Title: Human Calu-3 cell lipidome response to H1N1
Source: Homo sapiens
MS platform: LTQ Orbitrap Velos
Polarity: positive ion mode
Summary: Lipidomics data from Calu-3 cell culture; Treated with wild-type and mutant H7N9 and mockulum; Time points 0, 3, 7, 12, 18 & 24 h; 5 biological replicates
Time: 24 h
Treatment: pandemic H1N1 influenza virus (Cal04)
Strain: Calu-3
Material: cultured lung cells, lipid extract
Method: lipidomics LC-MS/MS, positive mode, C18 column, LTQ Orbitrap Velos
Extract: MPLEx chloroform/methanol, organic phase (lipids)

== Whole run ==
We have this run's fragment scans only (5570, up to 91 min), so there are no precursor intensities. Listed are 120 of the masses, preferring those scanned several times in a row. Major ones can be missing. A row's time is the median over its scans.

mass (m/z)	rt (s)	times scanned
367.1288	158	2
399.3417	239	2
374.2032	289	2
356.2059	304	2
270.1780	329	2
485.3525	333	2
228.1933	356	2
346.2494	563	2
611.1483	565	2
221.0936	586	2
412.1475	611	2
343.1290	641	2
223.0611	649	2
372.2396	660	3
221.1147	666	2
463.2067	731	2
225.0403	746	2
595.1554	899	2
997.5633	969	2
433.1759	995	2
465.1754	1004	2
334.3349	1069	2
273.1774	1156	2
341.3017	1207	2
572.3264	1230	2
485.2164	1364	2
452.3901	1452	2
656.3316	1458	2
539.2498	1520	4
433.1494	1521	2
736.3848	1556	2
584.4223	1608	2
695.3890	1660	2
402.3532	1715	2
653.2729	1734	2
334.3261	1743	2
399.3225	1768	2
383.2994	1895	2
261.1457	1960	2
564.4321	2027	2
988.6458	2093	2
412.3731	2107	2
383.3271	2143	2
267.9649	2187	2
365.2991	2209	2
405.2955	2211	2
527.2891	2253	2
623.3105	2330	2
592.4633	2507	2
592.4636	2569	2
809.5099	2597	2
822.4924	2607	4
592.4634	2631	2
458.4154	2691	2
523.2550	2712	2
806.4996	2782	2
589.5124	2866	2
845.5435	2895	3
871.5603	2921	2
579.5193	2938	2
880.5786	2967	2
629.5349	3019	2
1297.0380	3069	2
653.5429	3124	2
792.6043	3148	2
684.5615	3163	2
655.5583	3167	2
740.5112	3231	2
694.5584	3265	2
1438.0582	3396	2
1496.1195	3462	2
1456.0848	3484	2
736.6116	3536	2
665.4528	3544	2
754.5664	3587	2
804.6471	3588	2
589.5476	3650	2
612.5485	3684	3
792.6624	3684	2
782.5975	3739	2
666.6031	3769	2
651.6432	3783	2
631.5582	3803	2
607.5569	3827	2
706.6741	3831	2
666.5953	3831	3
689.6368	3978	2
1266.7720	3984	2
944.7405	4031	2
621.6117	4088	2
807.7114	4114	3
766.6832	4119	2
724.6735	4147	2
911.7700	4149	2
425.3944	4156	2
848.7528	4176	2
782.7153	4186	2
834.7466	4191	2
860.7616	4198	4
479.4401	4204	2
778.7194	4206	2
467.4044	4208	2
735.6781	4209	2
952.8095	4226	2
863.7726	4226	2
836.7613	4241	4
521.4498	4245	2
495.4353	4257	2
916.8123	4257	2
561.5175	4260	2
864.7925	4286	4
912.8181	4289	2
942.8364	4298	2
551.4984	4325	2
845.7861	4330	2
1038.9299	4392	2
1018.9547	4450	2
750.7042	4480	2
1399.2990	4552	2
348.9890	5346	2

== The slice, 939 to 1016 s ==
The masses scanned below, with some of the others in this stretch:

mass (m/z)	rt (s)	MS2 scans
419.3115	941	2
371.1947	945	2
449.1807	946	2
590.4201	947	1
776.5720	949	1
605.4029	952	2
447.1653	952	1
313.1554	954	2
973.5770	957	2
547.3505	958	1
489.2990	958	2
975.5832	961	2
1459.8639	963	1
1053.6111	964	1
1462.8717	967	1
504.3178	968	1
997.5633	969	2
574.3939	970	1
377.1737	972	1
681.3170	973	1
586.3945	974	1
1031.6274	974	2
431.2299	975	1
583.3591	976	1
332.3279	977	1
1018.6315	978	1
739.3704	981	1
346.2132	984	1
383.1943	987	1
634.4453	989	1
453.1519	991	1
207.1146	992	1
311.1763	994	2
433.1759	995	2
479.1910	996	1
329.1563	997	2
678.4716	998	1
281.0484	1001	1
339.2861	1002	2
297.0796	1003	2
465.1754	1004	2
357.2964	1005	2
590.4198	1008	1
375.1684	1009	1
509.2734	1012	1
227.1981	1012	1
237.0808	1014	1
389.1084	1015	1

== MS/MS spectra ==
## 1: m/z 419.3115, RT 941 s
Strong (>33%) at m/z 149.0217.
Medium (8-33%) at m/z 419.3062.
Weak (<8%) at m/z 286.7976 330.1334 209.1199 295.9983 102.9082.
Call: Ion C26H43O4+, likely [M+H]+ of C26H42O4; structure open. Class: Benzene and substituted derivatives.
Possible structures for C26H42O4 [M+H]+ (probability): 16% Diisononyl phthalate, CC(C)CCCCCCOC(=O)c1ccccc1C(=O)OCCCCCCC(C)C; 4% Octyl decyl phthalate, CCCCCCCCCCOC(=O)c1ccccc1C(=O)OCCCCCCCC; 80% none of these

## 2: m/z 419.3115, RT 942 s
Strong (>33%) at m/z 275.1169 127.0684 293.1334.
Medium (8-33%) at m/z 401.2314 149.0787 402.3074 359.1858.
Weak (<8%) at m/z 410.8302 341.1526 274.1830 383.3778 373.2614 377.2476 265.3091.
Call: Ion formula probably C26H43O4+. This scan alone may not settle the call. Much of the strong signal is not assigned to this ion.

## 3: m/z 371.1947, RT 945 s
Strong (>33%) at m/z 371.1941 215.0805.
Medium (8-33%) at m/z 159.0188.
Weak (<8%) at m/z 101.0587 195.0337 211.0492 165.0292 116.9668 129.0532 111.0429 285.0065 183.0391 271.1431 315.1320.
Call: Reads as metal adduct ion.

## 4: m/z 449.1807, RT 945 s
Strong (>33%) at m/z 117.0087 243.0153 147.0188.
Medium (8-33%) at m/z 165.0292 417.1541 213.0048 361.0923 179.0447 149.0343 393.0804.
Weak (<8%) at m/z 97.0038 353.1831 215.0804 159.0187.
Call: Mass differences fit CH4O to 417.1541. Fragments: 243.0153 C6H13O6P2+, 165.0292 C5H10O4P+, 147.0188 C5H8O3P+. Ion formula probably C20H35O7P2+.

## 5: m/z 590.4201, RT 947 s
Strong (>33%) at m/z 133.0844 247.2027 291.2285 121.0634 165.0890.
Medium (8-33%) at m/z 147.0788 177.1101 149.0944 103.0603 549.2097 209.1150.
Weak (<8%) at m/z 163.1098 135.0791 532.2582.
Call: Fragment formulas: 291.2285 C19H31O2+, 247.2027 C17H27O+, 165.0890 C10H13O2+, 149.0944 C10H13O+, 147.0788 C10H11O+, 121.0634 C8H9O+. Tentatively CCCCCCCCCc1ccc(OCCOCCOCCOCCOCCOCCOCCOCCO)cc1 or a related isomer (C31H56O9, [M+NH4]+).
Possible structures for C31H56O9 [M+NH4]+ (probability): 33% CCCCCCCCCc1ccc(OCCOCCOCCOCCOCCOCCOCCOCCO)cc1; 4% CCC(C)CCC(CC)c1ccc(OCCOCCOCCOCCOCCOCCOCCOCCO)cc1; 4% CCCCCCC(C)(C)c1ccc(OCCOCCOCCOCCOCCOCCOCCOCCO)cc1; 3% CCCCC(CCCC)c1ccc(OCCOCCOCCOCCOCCOCCOCCOCCO)cc1; 56% none of these

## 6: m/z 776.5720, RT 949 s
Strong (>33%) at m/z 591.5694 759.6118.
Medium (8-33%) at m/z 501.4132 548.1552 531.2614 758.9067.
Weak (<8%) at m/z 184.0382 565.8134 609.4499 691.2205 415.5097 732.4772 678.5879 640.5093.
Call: Ion formula probably C42H83NO9P+.

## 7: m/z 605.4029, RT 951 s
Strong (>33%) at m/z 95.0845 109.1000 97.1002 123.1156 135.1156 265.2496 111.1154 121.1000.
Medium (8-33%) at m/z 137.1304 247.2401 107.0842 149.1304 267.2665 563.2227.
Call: Fragments with one fitting formula: 135.1156 C10H15+, 123.1156 C9H15+, 109.1000 C8H13+, 97.1002 C7H13+, 95.0845 C7H11+.

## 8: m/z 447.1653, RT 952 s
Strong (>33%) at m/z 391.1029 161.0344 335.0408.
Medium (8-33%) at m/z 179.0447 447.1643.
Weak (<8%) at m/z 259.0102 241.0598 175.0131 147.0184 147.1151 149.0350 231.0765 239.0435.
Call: Mass differences fit C4H8 to 391.1029. Ion C21H27N4O5S+, likely [M+H]+ of C21H26N4O5S; structure open. This scan alone may not settle the call.
Possible structures for C21H26N4O5S [M+H]+ (probability): 30% Ersentilide, CS(=O)(=O)Nc1ccc(OCC(O)CNCCOc2ccc(-n3ccnc3)cc2)cc1; 70% none of these

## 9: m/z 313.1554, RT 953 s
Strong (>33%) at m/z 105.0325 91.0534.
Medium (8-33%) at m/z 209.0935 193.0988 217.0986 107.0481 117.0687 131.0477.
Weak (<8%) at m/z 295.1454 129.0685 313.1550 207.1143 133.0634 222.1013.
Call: Assigned ions: 217.0986 C17H13+, 209.0935 C15H13O+, 193.0988 C15H13+, 107.0481 C7H7O+, 105.0325 C7H5O+, 91.0534 C7H7+. Ion C23H21O+, likely [M+H]+ of C23H20O; structure open.
Possible structures for C23H20O [M+H]+ (probability): 18% 1,3,5-triphenylpent-2-en-1-one, O=C(C=C(CCc1ccccc1)c1ccccc1)c1ccccc1; 8% 2-benzyl-1,4-diphenylbut-3-en-1-one, O=C(c1ccccc1)C(C=Cc1ccccc1)Cc1ccccc1; 3% [(2R,3R)-2,3-diphenylcyclobutyl]-phenylmethanone, O=C(c1ccccc1)C1CC(c2ccccc2)C1c1ccccc1; 71% none of these

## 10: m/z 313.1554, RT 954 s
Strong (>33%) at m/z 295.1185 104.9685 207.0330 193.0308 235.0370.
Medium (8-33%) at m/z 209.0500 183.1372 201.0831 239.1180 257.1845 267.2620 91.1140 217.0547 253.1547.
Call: Ion formula C23H21O+; adduct and structure open. This scan alone may not settle the call. Much of the strong signal is not assigned to this ion.

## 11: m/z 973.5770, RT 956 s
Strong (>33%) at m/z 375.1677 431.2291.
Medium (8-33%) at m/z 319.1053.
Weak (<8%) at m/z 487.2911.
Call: Assigned ions: 431.2291 C25H36O4P+, 375.1677 C21H28O4P+. Ion formula probably C58H87O8P2+.

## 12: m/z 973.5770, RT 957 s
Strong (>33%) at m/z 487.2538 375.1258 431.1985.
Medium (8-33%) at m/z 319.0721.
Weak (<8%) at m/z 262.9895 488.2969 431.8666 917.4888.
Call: Ion formula probably C58H87O8P2+. This scan alone may not settle the call.

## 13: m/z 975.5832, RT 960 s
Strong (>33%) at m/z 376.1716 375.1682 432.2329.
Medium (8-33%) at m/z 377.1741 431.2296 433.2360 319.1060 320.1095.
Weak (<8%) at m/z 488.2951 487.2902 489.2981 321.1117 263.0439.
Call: Ion formula probably C58H87O8P2+. The selected precursor is its M+2 isotope peak.

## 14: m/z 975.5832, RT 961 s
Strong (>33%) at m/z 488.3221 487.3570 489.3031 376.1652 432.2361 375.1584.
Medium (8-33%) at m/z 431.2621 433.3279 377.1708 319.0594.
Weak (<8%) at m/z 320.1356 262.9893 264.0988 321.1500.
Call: Ion formula probably C58H87O8P2+. The selected precursor is its M+2 isotope peak.

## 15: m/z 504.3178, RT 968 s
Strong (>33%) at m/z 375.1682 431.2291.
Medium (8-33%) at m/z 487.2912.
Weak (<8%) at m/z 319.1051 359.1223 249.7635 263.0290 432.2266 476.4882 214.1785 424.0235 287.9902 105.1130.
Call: Mass differences fit NH3 to 487.2912. Assigned product ions: 431.2291 C25H36O4P+, 375.1682 C21H28O4P+. Ion C29H47NO4P+, likely [M+NH4]+ of C29H43O4P; structure open.
Possible structures for C29H43O4P [M+NH4]+ (probability): 52% CC(C)(C)c1cc2c(c(C(C)(C)C)c1)OP(=O)(O)Oc1c(cc(C(C)(C)C)cc1C(C)(C)C)C2; 48% none of these

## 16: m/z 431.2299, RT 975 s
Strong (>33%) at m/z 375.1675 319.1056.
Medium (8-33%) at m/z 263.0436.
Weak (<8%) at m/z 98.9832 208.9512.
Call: Mass differences fit C4H8 to 375.1675. Formula candidates: C25H36O4P+ 0.67. The first would be C25H35O4P as [M+H]+. Assuming C25H36O4P+: assigned ions: 375.1675 C21H28O4P+, 319.1056 C17H20O4P+, 263.0436 C13H12O4P+.

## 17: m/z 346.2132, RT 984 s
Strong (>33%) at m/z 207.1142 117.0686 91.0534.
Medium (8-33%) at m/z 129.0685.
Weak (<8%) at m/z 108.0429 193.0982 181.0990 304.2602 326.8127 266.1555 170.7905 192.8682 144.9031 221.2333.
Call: Peaks explained: 207.1142 C16H15+, 117.0686 C9H9+. Ion formula probably C24H28NO+.

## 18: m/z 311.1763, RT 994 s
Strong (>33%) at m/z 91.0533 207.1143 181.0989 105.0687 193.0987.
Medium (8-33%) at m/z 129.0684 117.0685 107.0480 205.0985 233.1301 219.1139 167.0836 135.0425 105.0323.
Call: Mass differences fit C6H6 to 233.1301. Assigned ions: 207.1143 C16H15+, 181.0989 C14H13+, 91.0533 C7H7+. Ion formula probably C24H23+.

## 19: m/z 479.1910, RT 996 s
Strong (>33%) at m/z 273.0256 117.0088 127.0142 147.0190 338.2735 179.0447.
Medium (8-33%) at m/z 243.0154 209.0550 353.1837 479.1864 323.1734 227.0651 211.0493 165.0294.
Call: Fragments: 273.0256 C7H15O7P2+, 179.0447 C6H12O4P+, 147.0190 C5H8O3P+, 127.0142 C2H8O4P+. Ion C21H37O8P2+, likely [M+H]+ of C21H36O8P2; structure open.
Possible structures for C21H36O8P2 [M+H]+ (probability): 13% COP(=O)(OC)OCC1(CO)COP(Oc2ccc(C(C)(C)C)cc2C(C)(C)C)OC1 (in silico); 87% none of these

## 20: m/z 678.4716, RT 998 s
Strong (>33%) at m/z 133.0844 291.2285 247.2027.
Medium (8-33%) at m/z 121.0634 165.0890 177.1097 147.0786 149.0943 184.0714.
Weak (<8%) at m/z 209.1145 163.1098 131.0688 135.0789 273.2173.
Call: Fragments: 291.2285 C19H31O2+, 247.2027 C17H27O+, 177.1097 C8H17O4+, 165.0890 C10H13O2+, 133.0844 C6H13O3+, 121.0634 C8H9O+. Tentatively CCCCCCCCCc1ccc(OCCOCCOCCOCCOCCOCCOCCOCCOCCOCCO)cc1 or a related isomer (C35H64O11, [M+NH4]+). Class: Phenol ethers.
Possible structures for C35H64O11 [M+NH4]+ (probability): 18% CCCCCCCCCc1ccc(OCCOCCOCCOCCOCCOCCOCCOCCOCCOCCO)cc1; 6% CC(C)CC(C)CC(C)c1ccc(OCCOCCOCCOCCOCCOCCOCCOCCOCCOCCO)cc1; 6% CCC(C)CCC(CC)c1ccc(OCCOCCOCCOCCOCCOCCOCCOCCOCCOCCO)cc1; 4% CCCCCCC(C)(C)c1ccc(OCCOCCOCCOCCOCCOCCOCCOCCOCCOCCO)cc1; 3% CC(C)CCCCCCc1ccc(OCCOCCOCCOCCOCCOCCOCCOCCOCCOCCO)cc1; 63% none of these

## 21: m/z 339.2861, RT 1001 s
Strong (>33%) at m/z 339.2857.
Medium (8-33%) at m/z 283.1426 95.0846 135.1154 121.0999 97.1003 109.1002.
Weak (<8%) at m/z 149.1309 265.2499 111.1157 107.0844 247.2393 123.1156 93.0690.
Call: Fragments: 135.1154 C10H15+, 121.0999 C9H13+, 97.1003 C7H13+, 95.0846 C7H11+. Ion formula C21H39O3+; adduct and structure open.

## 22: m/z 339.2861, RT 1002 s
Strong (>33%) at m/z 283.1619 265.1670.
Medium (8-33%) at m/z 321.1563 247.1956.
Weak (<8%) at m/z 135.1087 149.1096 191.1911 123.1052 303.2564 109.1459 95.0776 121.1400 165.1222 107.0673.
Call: Ion formula C21H39O3+; adduct and structure open. This scan alone may not settle the call. Much of the strong signal is not assigned to this ion.

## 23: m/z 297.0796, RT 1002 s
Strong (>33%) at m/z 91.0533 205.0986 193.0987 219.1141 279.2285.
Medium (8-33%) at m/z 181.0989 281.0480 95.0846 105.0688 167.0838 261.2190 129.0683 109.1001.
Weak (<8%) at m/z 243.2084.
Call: Fragments with one fitting formula: 109.1001 C8H13+, 105.0688 C8H9+, 95.0846 C7H11+, 91.0533 C7H7+. Often a marker: 91.0533 (benzyl or tropylium); isomers are possible.

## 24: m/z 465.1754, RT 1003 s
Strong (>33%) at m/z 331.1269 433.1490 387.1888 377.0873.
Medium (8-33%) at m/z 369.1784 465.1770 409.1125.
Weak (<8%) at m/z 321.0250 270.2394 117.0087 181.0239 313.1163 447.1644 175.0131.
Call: Mass differences fit CH4O to 433.1490, C4H8 to 409.1125. Formula candidates: C20H35O8P2+ 0.73. The first would be C20H34O8P2 as [M+H]+. Assuming C20H35O8P2+: assigned ions: 433.1490 C19H31O7P2+, 377.0873 C15H23O7P2+, 369.1784 C19H30O5P+.

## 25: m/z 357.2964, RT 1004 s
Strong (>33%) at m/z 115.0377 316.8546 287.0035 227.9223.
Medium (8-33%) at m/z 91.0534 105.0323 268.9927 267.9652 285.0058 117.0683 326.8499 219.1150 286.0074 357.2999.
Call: Assigned product ions: 117.0683 C9H9+, 115.0377 C5H7O3+, 105.0323 C7H5O+, 91.0534 C7H7+. Ion formula probably C21H41O4+.

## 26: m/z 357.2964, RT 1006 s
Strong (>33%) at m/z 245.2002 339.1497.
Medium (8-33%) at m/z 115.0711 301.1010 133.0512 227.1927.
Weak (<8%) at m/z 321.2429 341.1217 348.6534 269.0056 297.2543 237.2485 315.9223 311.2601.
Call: Ion formula probably C21H41O4+. This scan alone may not settle the call. Much of the strong signal is not assigned to this ion.

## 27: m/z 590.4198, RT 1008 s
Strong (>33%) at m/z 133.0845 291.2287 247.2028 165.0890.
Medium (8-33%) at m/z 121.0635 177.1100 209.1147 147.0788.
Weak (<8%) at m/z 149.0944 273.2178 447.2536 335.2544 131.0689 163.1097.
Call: Fragment formulas: 291.2287 C19H31O2+, 247.2028 C17H27O+, 209.1147 C12H17O3+, 165.0890 C10H13O2+, 147.0788 C10H11O+, 121.0635 C8H9O+. Tentatively CCCCCCCCCc1ccc(OCCOCCOCCOCCOCCOCCOCCOCCO)cc1 or a related isomer (C31H56O9, [M+NH4]+).
Possible structures for C31H56O9 [M+NH4]+ (probability): 32% CCCCCCCCCc1ccc(OCCOCCOCCOCCOCCOCCOCCOCCO)cc1; 6% CCCCCCC(C)(C)c1ccc(OCCOCCOCCOCCOCCOCCOCCOCCO)cc1; 4% CCC(C)CCC(CC)c1ccc(OCCOCCOCCOCCOCCOCCOCCOCCO)cc1; 4% CCCCC(CCCC)c1ccc(OCCOCCOCCOCCOCCOCCOCCOCCO)cc1; 3% CCCCCC(C)(CC)c1ccc(OCCOCCOCCOCCOCCOCCOCCOCCO)cc1; 51% none of these

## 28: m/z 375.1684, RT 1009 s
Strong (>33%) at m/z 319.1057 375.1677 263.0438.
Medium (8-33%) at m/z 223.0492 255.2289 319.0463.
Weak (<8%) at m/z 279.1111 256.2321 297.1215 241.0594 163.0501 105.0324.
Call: Mass differences fit C4H8 to 319.1057. Formula candidates: C21H28O4P+ 0.71; C26H24NaO+ 0.13. The first would be C21H27O4P as [M+H]+. Assuming C21H28O4P+: fragment formulas: 319.1057 C17H20O4P+, 263.0438 C13H12O4P+.

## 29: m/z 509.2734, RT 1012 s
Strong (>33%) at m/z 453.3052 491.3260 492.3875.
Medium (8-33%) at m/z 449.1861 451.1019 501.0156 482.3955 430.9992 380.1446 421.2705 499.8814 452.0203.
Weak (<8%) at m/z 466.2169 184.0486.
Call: Ion formula probably C29H43NaO4P+. Another ion of the same compound would help confirm this.

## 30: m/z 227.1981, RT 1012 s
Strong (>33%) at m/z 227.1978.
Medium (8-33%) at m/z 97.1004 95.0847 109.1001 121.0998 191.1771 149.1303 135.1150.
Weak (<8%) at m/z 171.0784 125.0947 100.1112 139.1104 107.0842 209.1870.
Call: Mass differences fit H2O to 209.1870, 2 H2O to 191.1771. Ion formula probably C14H27O2+. This spectrum alone may not be enough to confirm it.

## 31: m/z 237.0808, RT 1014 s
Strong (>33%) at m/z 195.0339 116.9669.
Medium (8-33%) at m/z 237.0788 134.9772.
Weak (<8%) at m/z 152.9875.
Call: Reads as inorganic or metal-containing ion.

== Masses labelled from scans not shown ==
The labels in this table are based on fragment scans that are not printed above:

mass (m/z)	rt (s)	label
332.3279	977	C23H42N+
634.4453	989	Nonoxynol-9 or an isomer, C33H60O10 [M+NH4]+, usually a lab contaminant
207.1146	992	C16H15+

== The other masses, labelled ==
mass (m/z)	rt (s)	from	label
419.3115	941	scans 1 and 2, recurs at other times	probably C26H42O4 [M+H]+ (perhaps background, or a peak's tail)
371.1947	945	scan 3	probably a metal adduct ion
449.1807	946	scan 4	tentatively C20H35O7P2+
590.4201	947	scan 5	tentatively CCCCCCCCCc1ccc(OCCOCCOCCOCCOCCOCCOCCOCCO)cc1 or an isomer, C31H56O9 [M+NH4]+, usually a lab contaminant
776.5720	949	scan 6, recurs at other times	tentatively C42H83NO9P+ (perhaps background, or a peak's tail)
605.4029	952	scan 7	unassigned
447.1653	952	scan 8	probably C21H26N4O5S [M+H]+
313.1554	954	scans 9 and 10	probably C23H20O [M+H]+
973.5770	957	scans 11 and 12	tentatively C58H87O8P2+
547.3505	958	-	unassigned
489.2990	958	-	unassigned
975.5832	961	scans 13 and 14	perhaps an isotope peak of C58H87O8P2+
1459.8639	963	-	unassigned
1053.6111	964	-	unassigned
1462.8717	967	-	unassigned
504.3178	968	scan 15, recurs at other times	probably C29H43O4P [M+NH4]+ (perhaps background, or a peak's tail)
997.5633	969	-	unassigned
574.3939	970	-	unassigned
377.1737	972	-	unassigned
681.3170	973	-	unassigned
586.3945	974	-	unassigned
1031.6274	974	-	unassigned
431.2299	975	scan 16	unassigned
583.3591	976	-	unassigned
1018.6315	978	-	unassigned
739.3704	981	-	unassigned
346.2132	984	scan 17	tentatively C24H28NO+
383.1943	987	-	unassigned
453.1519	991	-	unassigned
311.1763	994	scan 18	tentatively C24H23+
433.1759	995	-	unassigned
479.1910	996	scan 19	probably C21H36O8P2 [M+H]+
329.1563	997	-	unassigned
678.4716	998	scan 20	tentatively CCCCCCCCCc1ccc(OCCOCCOCCOCCOCCOCCOCCOCCOCCOCCO)cc1 or an isomer, C35H64O11 [M+NH4]+, usually a lab contaminant
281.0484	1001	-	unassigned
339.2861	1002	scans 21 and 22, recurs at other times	C21H39O3+ (perhaps background, or a peak's tail)
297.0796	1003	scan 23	unassigned
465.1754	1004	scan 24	unassigned
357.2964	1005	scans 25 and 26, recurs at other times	tentatively C21H41O4+ (perhaps background, or a peak's tail)
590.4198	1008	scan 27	tentatively CCCCCCCCCc1ccc(OCCOCCOCCOCCOCCOCCOCCOCCO)cc1 or an isomer, C31H56O9 [M+NH4]+, usually a lab contaminant
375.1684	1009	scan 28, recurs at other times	unassigned (perhaps background, or a peak's tail)
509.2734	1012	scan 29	tentatively C29H43NaO4P+
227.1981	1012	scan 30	tentatively C14H27O2+
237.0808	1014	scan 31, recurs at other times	probably an inorganic or metal-containing ion (perhaps background, or a peak's tail)
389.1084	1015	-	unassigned